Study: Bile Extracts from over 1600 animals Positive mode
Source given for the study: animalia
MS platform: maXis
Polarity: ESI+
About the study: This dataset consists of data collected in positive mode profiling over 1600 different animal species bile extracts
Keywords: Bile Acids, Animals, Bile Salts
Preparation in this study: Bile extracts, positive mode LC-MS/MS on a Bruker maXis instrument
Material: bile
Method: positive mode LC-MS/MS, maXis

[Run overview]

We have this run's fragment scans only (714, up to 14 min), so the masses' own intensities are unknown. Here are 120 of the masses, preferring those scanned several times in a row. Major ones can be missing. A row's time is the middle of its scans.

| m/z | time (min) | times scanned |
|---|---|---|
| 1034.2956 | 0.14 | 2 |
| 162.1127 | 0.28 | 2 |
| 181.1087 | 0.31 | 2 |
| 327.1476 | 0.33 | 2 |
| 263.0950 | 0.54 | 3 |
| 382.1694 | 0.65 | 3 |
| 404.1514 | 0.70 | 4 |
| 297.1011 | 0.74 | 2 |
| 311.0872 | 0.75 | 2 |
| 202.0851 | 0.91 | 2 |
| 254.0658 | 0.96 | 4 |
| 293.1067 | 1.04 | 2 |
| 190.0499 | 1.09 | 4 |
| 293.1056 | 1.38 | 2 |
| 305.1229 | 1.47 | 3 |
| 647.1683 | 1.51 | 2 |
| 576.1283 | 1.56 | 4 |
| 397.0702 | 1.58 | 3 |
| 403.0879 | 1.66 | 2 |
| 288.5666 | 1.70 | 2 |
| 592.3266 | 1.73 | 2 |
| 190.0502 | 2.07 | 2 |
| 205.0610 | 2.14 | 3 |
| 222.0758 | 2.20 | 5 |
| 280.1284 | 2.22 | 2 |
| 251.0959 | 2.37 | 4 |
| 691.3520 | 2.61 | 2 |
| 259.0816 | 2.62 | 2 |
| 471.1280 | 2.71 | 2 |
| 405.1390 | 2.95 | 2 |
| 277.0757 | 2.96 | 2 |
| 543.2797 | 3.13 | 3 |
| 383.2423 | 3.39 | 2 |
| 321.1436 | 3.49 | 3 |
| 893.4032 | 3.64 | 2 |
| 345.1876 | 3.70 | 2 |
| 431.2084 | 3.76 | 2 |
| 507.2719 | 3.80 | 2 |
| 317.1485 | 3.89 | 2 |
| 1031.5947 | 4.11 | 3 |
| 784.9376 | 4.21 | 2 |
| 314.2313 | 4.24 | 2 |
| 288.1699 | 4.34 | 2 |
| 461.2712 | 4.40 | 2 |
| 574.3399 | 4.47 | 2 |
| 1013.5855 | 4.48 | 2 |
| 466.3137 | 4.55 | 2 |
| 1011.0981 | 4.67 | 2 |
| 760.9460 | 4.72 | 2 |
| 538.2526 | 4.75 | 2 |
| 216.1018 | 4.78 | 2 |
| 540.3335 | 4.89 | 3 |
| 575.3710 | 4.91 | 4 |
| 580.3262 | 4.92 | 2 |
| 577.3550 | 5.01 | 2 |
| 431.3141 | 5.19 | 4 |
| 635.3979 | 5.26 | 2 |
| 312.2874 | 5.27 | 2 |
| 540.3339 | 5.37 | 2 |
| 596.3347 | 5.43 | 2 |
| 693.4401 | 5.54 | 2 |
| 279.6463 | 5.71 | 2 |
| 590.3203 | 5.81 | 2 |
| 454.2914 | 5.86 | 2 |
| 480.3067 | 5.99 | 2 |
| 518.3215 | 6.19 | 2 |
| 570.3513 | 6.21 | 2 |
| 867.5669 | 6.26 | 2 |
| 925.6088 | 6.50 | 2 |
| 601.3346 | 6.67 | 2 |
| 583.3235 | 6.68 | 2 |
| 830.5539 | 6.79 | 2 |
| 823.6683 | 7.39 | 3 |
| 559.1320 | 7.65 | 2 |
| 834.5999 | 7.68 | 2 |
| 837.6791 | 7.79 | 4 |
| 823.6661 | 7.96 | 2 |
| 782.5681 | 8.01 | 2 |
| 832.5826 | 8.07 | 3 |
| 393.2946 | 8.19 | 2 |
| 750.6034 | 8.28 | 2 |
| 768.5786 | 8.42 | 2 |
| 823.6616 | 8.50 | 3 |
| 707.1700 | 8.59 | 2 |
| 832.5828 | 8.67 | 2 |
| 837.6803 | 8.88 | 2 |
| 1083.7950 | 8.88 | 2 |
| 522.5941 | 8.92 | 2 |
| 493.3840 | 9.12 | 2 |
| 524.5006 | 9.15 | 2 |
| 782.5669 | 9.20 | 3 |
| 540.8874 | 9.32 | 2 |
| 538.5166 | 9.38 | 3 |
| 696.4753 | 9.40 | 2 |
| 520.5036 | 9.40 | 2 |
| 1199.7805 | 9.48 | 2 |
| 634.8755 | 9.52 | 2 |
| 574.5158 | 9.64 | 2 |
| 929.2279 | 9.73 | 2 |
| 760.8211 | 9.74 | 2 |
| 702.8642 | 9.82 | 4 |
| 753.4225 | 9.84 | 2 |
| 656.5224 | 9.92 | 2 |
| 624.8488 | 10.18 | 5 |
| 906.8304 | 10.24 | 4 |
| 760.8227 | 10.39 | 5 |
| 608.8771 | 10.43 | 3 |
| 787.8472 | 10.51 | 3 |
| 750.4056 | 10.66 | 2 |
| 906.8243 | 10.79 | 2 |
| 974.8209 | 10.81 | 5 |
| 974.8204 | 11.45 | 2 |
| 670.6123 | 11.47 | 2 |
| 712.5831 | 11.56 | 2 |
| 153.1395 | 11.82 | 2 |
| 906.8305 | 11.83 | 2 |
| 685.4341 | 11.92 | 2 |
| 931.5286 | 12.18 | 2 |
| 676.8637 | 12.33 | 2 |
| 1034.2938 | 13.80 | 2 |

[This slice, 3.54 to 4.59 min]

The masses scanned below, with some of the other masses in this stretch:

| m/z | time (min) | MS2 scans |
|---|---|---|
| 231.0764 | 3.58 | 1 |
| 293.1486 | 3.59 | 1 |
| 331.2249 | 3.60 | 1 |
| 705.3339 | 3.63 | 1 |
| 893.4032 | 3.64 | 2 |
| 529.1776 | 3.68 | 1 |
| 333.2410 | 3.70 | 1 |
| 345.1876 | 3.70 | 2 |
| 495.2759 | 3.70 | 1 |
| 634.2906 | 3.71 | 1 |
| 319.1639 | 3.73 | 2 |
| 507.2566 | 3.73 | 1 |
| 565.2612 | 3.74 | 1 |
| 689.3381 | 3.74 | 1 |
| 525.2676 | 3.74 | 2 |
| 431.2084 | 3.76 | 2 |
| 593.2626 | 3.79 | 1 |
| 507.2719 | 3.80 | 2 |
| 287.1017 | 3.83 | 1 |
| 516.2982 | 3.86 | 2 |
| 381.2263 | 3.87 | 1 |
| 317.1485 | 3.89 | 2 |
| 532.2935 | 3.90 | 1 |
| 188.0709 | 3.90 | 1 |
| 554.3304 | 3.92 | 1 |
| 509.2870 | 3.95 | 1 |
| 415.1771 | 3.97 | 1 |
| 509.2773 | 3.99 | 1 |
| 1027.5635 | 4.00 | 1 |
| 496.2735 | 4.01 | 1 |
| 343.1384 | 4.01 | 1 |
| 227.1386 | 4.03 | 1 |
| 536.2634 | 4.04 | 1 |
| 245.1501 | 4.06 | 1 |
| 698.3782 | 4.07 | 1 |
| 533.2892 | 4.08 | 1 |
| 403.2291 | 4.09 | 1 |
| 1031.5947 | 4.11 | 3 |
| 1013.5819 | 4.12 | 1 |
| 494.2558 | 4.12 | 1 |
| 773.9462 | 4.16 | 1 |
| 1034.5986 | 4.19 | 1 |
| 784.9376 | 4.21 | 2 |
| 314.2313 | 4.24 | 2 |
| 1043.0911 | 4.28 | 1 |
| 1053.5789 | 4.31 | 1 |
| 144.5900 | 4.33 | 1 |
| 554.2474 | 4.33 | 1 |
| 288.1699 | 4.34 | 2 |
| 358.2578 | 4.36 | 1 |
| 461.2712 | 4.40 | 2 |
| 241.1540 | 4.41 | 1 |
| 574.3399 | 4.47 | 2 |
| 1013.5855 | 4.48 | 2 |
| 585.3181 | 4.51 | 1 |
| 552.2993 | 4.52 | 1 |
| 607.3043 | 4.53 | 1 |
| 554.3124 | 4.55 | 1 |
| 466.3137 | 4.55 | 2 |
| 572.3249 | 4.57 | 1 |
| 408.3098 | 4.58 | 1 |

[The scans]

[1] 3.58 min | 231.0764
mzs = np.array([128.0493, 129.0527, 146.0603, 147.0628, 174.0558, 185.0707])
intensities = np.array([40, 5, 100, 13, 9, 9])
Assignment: Assigned product ions: 185.0707 C11H9N2O+, 174.0558 C10H8NO2+, 146.0603 C9H8NO+, 128.0493 C9H6N+. Ion C12H11N2O3+, likely [M+H]+ of C12H10N2O3; structure open. Likely class: Carboxylic acids and derivatives.
Chance of each structure for C12H10N2O3 [M+H]+: 2-(quinoline-2-carbonylamino)acetic acid, O=C(O)CNC(=O)c1ccc2ccccc2n1: 48%; 2-(isoquinoline-1-carbonylamino)acetic acid, O=C(O)CNC(=O)c1nccc2ccccc12 (in silico): 4%; other: 48%

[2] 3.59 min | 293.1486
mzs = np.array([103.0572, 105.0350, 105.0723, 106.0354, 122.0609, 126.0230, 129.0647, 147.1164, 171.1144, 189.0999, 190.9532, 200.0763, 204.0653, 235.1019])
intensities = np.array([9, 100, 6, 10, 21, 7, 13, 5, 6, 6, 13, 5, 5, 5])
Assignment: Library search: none. Tentative formulas, best first: C15H21N2O4+, score 0.38.

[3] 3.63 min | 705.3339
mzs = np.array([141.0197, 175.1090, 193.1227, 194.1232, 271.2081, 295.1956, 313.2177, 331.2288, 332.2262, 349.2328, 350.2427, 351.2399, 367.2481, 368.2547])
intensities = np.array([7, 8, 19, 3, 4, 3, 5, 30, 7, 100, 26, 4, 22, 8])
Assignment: Assigned product ions: 367.2481 C21H35O5+, 331.2288 C21H31O3+, 313.2177 C21H29O2+, 193.1227 C12H17O2+, 141.0197 C6H5O4+. Ion formula probably C33H53O16+. Much of the strong signal is not assigned to this ion.

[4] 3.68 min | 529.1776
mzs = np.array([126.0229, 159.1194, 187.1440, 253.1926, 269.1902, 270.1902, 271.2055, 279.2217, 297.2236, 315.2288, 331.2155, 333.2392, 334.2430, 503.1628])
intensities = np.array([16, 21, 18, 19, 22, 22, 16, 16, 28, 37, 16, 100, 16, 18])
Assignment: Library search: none. No confident formula.

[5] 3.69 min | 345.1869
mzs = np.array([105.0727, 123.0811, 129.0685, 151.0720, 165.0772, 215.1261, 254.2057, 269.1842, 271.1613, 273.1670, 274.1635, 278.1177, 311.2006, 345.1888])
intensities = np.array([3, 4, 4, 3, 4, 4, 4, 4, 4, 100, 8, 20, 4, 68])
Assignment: Ion C15H30NaO7+, likely [M+Na]+ of C15H30O7; structure open. A better scan would help confirm this.
Chance of each structure for C15H30O7 [M+Na]+: CC(O)COC(C)COC(C)COC(C)COCCC(=O)O: 20%; CC(O)COC(C)COC(C)COC(C)COC(C)C(=O)O (in silico): 11%; CCCCOCCOCCOCCOCCOCCC(=O)O: 6%; other: 63%

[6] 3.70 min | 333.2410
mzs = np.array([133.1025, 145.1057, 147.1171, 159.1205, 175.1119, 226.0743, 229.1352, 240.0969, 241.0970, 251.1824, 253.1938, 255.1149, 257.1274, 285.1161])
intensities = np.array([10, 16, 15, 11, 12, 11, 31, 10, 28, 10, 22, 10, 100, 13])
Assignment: Assigned ions: 253.1938 C19H25+, 175.1119 C12H15O+, 147.1171 C11H15+, 133.1025 C10H13+. Ion formula probably C21H33O3+. Much of the strong signal is not assigned to this ion.

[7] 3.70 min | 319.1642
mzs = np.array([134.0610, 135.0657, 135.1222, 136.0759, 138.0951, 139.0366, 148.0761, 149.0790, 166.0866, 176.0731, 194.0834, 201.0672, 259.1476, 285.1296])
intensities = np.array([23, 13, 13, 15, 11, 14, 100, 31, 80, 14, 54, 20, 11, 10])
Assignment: Assigned ions: 166.0866 C9H12NO2+, 148.0761 C9H10NO+. Ion formula probably C17H23N2O4+.

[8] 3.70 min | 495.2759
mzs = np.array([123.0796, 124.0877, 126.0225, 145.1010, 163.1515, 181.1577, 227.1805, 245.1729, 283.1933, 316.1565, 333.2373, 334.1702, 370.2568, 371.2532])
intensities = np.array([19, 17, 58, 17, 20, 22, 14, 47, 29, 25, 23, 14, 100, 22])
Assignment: Ion formula probably C22H43N2O8S+. A better scan would help confirm this.
Chance of each structure for C22H42N2O8S [M+H]+: C[N+](C)(C)CC(CC(=O)[O-])OC(=O)CCCCCCCCCCCC(=O)NCCS(=O)(=O)O (in silico): 13%; other: 87%

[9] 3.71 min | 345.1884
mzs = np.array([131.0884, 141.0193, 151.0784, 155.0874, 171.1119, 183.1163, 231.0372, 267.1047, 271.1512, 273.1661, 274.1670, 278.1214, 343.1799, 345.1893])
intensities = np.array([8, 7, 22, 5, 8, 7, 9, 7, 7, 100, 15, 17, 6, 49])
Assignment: Ion C15H30NaO7+, likely [M+Na]+ of C15H30O7; structure open. A better scan would help confirm this.
Chance of each structure for C15H30O7 [M+Na]+: CC(O)COC(C)COC(C)COC(C)COCCC(=O)O: 20%; CC(O)COC(C)COC(C)COC(C)COC(C)C(=O)O (in silico): 11%; CCCCOCCOCCOCCOCCOCCC(=O)O: 6%; other: 63%

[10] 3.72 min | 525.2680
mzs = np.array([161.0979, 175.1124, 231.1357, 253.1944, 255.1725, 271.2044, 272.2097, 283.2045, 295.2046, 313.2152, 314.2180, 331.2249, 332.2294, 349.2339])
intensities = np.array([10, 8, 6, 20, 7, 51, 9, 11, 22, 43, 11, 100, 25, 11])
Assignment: Assigned product ions: 331.2249 C21H31O3+, 313.2152 C21H29O2+, 295.2046 C21H27O+, 271.2044 C19H27O+. Ion C27H41O10+, likely [M+H]+ of C27H40O10; structure open. Likely class: Steroids and steroid derivatives.
Chance of each structure: CC12CC(=O)C3C(CCC4CC(OC5OC(C(=O)O)C(O)C(O)C5O)CCC43C)C1CCC2C(=O)CO as [M+H]+: 17%; Cortolone-3-glucuronide, CC12CC(OC3OC(C(=O)O)C(O)C(O)C3O)CCC1CCC1C2C(=O)CC2(C)C1CCC2(O)C(O)CO as [M+H-H2O]+: 11%; CC12CC(=O)C3C(CCC4CC(O)CCC43C)C1CCC2C(=O)COC1OC(C(=O)O)C(O)C(O)C1O as [M+H]+: 10%; other: 62%

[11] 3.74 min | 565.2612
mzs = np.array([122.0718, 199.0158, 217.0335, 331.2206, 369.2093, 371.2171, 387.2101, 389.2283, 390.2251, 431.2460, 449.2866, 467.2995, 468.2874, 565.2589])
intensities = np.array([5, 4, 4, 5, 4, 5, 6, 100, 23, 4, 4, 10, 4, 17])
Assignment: Fragment formulas: 389.2283 C21H34NaO5+, 371.2171 C21H32NaO4+, 369.2093 C16H33O9+. Ion C27H42NaO11+, likely [M+Na]+ of C27H42O11; structure open. Likely class: Steroids and steroid derivatives.
Chance of each structure for C27H42O11 [M+Na]+: Cortolone-3-glucuronide, CC12CC(OC3OC(C(=O)O)C(O)C(O)C3O)CCC1CCC1C2C(=O)CC2(C)C1CCC2(O)C(O)CO: 21%; CC12CCC(O)CC1CCC1C2C(O)CC2(C)C1CCC2(O)C(=O)COC1OC(C(=O)O)C(O)C(O)C1O: 11%; CC12CCC(OC3OC(C(=O)O)C(O)C(O)C3O)CC1CCC1C2C(O)CC2(C)C1CCC2(O)C(=O)CO: 8%; CC12CC(=O)C(OC3OC(C(=O)O)C(O)C(O)C3O)CC1CCC1C2C(O)CC2(C)C1CCC2(O)CCO: 5%; other: 55%

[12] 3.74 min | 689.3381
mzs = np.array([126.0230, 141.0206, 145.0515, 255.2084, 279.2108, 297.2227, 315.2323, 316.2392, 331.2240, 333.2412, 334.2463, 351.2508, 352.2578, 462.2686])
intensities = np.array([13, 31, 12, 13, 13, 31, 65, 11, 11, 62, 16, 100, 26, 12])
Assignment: Assigned product ions: 351.2508 C21H35O4+, 315.2323 C21H31O2+. Ion formula probably C33H53O15+.

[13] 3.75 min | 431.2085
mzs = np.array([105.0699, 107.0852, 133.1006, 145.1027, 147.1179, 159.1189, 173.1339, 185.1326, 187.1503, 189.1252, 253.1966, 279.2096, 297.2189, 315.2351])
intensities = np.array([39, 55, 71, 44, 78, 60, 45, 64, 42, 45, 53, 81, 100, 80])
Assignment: Ion formula probably C21H35O7S+. A better scan would help confirm this.

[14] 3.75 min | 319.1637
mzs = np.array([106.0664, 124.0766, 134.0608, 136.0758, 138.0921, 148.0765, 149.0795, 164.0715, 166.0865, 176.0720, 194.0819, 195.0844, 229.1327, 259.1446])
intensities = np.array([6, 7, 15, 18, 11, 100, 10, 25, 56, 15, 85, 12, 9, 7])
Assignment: Fragment formulas: 194.0819 C10H12NO3+, 148.0765 C9H10NO+. Ion C17H23N2O4+, likely [M+H]+ of C17H22N2O4; structure open.

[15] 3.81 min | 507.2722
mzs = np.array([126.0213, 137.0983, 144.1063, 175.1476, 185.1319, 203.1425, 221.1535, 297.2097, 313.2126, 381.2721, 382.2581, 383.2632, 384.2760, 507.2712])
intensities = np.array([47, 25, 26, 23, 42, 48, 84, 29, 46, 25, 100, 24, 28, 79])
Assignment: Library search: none. No confident formula.

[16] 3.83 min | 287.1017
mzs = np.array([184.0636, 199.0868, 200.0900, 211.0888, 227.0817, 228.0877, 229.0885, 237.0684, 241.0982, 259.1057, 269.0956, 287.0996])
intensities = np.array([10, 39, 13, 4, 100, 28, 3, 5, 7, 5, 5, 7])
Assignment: Fragments: 259.1057 C14H15N2O3+, 241.0982 C14H13N2O2+, 227.0817 C13H11N2O2+, 199.0868 C12H11N2O+. Composition C15H15N2O4+; not identified further.

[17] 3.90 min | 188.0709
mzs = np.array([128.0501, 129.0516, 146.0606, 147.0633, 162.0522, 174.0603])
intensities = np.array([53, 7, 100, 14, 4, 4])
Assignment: Fragments: 146.0606 C9H8NO+, 128.0501 C9H6N+. Composition C11H10NO2+; not identified further.

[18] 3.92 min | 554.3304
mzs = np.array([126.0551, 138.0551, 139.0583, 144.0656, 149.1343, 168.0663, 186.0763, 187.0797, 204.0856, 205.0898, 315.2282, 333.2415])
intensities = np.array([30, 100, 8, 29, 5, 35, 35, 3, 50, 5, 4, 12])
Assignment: Assigned product ions: 204.0856 C8H14NO5+, 186.0763 C8H12NO4+, 168.0663 C8H10NO3+, 138.0551 C7H8NO2+. Ion C29H48NO9+, likely [M+H]+ of C29H47NO9; structure open.

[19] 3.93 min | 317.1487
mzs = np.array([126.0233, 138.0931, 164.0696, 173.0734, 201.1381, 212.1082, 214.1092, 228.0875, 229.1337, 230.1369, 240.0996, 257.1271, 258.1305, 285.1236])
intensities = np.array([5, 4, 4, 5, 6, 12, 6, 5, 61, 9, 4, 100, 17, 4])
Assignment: Fragments: 257.1271 C15H17N2O2+, 229.1337 C14H17N2O+. Ion C17H21N2O4+, likely [M+H]+ of C17H20N2O4; structure open.

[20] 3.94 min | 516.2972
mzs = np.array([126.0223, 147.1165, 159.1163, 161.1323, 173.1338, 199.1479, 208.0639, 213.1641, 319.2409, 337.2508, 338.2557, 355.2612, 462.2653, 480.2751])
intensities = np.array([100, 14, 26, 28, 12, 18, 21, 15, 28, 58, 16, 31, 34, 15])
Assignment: Assigned ions: 462.2653 C26H40NO4S+, 355.2612 C24H35O2+, 337.2508 C24H33O+, 126.0223 C2H8NO3S+. Neutral formula C26H45NO7S ([M+H]+); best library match taurohyocholic acid, SMILES CC(CCC(=O)NCCS(=O)(=O)O)C1CCC2C3C(O)C(O)C4CC(O)CCC4(C)C3CCC12C. Class: Lipids and lipid-like molecules > Steroids and steroid derivatives.

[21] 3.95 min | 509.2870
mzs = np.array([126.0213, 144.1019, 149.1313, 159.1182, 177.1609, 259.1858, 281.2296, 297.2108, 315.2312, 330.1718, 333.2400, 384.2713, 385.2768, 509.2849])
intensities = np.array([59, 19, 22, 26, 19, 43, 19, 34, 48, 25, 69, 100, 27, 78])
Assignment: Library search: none. No confident formula.

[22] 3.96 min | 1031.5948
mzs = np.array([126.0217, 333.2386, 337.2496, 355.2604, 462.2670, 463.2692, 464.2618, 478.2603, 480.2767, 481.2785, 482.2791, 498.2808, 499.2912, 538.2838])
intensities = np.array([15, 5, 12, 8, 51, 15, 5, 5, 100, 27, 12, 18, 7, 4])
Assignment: Composition C52H91N2O14S2+; not identified further. Likely class: Steroids and steroid derivatives.

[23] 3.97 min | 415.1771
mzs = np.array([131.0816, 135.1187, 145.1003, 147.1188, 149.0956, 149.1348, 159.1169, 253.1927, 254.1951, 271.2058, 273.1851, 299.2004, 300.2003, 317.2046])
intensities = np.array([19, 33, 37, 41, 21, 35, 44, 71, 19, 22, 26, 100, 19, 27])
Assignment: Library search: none. No confident formula. Small ions: 159.1169 C12H15+.

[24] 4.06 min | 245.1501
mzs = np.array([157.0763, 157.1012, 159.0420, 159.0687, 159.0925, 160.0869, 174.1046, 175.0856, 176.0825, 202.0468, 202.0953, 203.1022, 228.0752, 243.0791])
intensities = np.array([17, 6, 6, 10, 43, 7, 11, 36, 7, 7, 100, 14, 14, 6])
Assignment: Ion C11H21N2O4+, likely [M+H]+ of C11H20N2O4; structure open. A better scan would help confirm this.
Chance of each structure for C11H20N2O4 [M+H]+: 2-(carbamoylcarbamoyl)-2-ethyl-3-methylhexanoic acid, CCCC(C)C(CC)(C(=O)O)C(=O)NC(N)=O: 33%; other: 67%

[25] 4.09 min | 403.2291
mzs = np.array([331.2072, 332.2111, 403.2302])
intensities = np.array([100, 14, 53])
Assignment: Ion C18H36NaO8+, likely [M+Na]+ of C18H36O8; structure open. A better scan would help confirm this.
Chance of each structure for C18H36O8 [M+Na]+: CCC(C)COCCOCCOCCOCCOCCOCCC(=O)O: 27%; CCCCCOCCOCCOCCOCCOCCOCCC(=O)O: 24%; other: 49%

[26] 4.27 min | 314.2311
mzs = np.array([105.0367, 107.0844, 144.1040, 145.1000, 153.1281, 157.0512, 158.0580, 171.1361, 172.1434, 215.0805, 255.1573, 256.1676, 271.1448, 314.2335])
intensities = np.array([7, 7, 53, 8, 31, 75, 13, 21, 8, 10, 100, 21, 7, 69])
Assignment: Fragment formulas: 255.1573 C14H23O4+, 153.1281 C10H17O+, 145.1000 C11H13+, 107.0844 C8H11+. Composition C17H32NO4+; not identified further. Likely class: Fatty Acyls.

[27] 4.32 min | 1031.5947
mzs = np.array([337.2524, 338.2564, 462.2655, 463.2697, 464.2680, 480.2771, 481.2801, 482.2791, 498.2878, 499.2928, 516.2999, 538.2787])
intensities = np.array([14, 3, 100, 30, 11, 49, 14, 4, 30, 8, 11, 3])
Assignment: Composition C52H91N2O14S2+; not identified further. Likely class: Steroids and steroid derivatives.

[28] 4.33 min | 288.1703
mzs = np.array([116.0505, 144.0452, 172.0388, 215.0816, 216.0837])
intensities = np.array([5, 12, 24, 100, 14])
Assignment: Peaks explained: 215.0816 C12H11N2O2+, 172.0388 C10H6NO2+, 144.0452 C9H6NO+, 116.0505 C8H6N+. Ion C16H22N3O2+, likely [M+H]+ of C16H21N3O2; structure open. Likely class: Quinolines and derivatives.
Chance of each structure for C16H21N3O2 [M+H]+: N-[2-(diethylamino)ethyl]-2-oxo-1H-quinoline-4-carboxamide, CCN(CC)CCNC(=O)c1cc(=O)[nH]c2ccccc12: 46%; other: 54%

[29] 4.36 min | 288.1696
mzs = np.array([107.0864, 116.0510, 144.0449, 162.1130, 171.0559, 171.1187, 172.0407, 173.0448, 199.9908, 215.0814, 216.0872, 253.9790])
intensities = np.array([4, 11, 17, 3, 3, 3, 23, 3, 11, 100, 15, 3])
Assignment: Fragments: 215.0814 C12H11N2O2+, 172.0407 C10H6NO2+, 144.0449 C9H6NO+, 116.0510 C8H6N+. Ion C16H22N3O2+, likely [M+H]+ of C16H21N3O2; structure open.
Chance of each structure for C16H21N3O2 [M+H]+: N-[2-(diethylamino)ethyl]-2-oxo-1H-quinoline-4-carboxamide, CCN(CC)CCNC(=O)c1cc(=O)[nH]c2ccccc12: 46%; other: 54%

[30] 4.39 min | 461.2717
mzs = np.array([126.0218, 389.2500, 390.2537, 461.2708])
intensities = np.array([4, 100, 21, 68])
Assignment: Ion C21H42NaO9+, likely [M+Na]+ of C21H42O9; structure open. A better scan would help confirm this.
Chance of each structure for C21H42O9 [M+Na]+: CC(O)COC(C)COC(C)COC(C)COC(C)COC(C)COCCC(=O)O: 17%; CC(O)COC(C)COC(C)COC(C)COC(C)COC(C)COC(C)C(=O)O (in silico): 8%; other: 75%

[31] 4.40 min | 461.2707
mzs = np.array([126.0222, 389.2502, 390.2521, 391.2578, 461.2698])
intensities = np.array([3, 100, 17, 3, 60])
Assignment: Ion C21H42NaO9+, likely [M+Na]+ of C21H42O9; structure open.
Chance of each structure for C21H42O9 [M+Na]+: CC(O)COC(C)COC(C)COC(C)COC(C)COC(C)COCCC(=O)O: 24%; CC(O)COC(C)COC(C)COC(C)COC(C)COC(C)COC(C)C(=O)O (in silico): 11%; other: 65%

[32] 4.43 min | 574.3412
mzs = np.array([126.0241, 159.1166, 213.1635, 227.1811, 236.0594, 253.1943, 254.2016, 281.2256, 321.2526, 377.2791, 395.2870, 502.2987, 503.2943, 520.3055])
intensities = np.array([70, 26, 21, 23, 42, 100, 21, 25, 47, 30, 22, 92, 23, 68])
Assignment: Assigned product ions: 502.2987 C29H44NO4S+, 253.1943 C19H25+, 236.0594 C8H14NO5S+. [M+H]+ of C29H51NO8S: CC(CCC(O)C(C)C(=O)NCCS(=O)(=O)O)C1CCC2C3C(O)CC4CC(O)CCC4(C)C3CC(O)C12C, or an isomer much like it. Likely class: Steroids and steroid derivatives.
Chance of each structure for C29H51NO8S [M+H]+: CC(CCC(O)C(C)C(=O)NCCS(=O)(=O)O)C1CCC2C3C(O)CC4CC(O)CCC4(C)C3CC(O)C12C: 29%; other: 71%

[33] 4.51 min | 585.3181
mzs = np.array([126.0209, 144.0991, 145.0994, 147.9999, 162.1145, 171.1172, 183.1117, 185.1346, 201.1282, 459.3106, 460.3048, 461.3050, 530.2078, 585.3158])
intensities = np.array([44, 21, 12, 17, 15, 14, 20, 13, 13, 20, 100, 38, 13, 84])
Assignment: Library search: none. No confident formula. Small ions: 171.1172 C13H15+.

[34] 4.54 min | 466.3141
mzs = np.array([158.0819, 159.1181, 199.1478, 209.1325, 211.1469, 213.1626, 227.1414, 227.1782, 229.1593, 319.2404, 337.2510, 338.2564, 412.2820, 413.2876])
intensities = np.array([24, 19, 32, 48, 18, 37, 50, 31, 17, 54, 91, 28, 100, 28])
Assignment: Fragment formulas: 337.2510 C24H33O+, 319.2404 C24H31+, 227.1414 C16H19O+, 213.1626 C16H21+, 209.1325 C16H17+, 199.1478 C15H19+. glycocholic acid, C26H43NO6, [M+H]+, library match (level 2). SMILES C12(C)C(O)CC3C(C(O)CC4CC(O)CCC43C)C1CCC2C(C)CCC(=O)NCC(=O)O. Belongs to Lipids and lipid-like molecules / Steroids and steroid derivatives.

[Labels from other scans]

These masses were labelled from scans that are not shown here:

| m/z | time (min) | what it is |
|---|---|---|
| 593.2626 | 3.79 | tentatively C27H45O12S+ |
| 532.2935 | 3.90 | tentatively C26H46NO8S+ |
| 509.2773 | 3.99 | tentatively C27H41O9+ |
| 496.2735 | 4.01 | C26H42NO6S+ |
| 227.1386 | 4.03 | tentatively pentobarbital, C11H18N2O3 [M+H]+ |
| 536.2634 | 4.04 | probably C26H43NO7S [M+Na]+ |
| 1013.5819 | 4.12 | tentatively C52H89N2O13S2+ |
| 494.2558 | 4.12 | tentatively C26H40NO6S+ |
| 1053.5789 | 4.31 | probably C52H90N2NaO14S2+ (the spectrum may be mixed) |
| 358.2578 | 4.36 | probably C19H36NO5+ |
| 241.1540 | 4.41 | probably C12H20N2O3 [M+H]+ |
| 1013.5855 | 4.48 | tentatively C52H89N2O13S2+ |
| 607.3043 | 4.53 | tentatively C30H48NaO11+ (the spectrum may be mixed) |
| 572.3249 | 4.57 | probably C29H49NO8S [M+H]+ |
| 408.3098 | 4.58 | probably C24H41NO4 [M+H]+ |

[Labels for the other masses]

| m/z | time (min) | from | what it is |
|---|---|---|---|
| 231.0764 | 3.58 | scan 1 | probably C12H10N2O3 [M+H]+ |
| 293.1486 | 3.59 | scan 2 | no label |
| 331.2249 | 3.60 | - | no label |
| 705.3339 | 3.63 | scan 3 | tentatively C33H53O16+ (the spectrum may be mixed) |
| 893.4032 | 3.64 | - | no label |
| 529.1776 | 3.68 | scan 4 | no label |
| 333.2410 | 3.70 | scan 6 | tentatively C21H33O3+ (the spectrum may be mixed) |
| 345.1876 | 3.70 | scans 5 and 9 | probably C15H30O7 [M+Na]+ |
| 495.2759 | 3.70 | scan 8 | tentatively C22H43N2O8S+ |
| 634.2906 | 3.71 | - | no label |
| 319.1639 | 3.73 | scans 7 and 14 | probably C17H22N2O4 [M+H]+ |
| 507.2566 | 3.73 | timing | probably [M+H-H2O]+ of the molecule that gives 525.2676 (C27H40O10) |
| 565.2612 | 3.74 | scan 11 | probably C27H42O11 [M+Na]+ |
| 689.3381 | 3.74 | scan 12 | tentatively C33H53O15+ |
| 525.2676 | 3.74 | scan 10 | probably C27H40O10 [M+H]+ |
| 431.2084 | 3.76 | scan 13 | tentatively C21H35O7S+ |
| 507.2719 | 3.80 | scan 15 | no label |
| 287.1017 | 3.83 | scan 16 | C15H15N2O4+ |
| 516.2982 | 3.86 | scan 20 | putatively taurohyocholic acid, C26H45NO7S [M+H]+ |
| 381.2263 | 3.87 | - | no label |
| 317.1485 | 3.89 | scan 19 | probably C17H20N2O4 [M+H]+ |
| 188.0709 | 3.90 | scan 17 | C11H10NO2+ |
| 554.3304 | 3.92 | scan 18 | probably C29H47NO9 [M+H]+ |
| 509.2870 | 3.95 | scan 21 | no label |
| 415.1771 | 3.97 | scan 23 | no label |
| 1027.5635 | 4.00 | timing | probably [2M+H]+ of the molecule that gives 536.2634 (C26H43NO7S) |
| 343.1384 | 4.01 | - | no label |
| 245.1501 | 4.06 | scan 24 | probably C11H20N2O4 [M+H]+ |
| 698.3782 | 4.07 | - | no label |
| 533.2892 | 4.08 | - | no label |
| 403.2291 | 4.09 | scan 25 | probably C18H36O8 [M+Na]+ |
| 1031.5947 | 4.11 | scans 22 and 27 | C52H91N2O14S2+ |
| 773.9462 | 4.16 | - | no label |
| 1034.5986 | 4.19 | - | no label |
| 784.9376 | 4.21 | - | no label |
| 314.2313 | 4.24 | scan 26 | C17H32NO4+ |
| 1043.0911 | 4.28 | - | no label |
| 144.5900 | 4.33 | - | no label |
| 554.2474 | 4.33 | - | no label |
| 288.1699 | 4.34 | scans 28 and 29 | probably C16H21N3O2 [M+H]+ |
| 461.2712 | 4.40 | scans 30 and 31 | probably C21H42O9 [M+Na]+ |
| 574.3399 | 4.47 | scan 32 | CC(CCC(O)C(C)C(=O)NCCS(=O)(=O)O)C1CCC2C3C(O)CC4CC(O)CCC4(C)C3CC(O)C12C or an isomer, C29H51NO8S [M+H]+ |
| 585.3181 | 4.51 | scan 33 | no label |
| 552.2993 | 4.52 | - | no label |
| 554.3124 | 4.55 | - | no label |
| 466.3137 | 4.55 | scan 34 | putatively glycocholic acid, C26H43NO6 [M+H]+ |

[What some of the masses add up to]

- At 3.74 min, 2 masses probably come from one molecule, C27H40O10: 525.2676 [M+H]+ and 507.2566 [M+H-H2O]+.
- At 4.04 min, 2 masses probably come from one molecule, C26H43NO7S: 536.2634 [M+Na]+ and 1027.5635 [2M+H]+.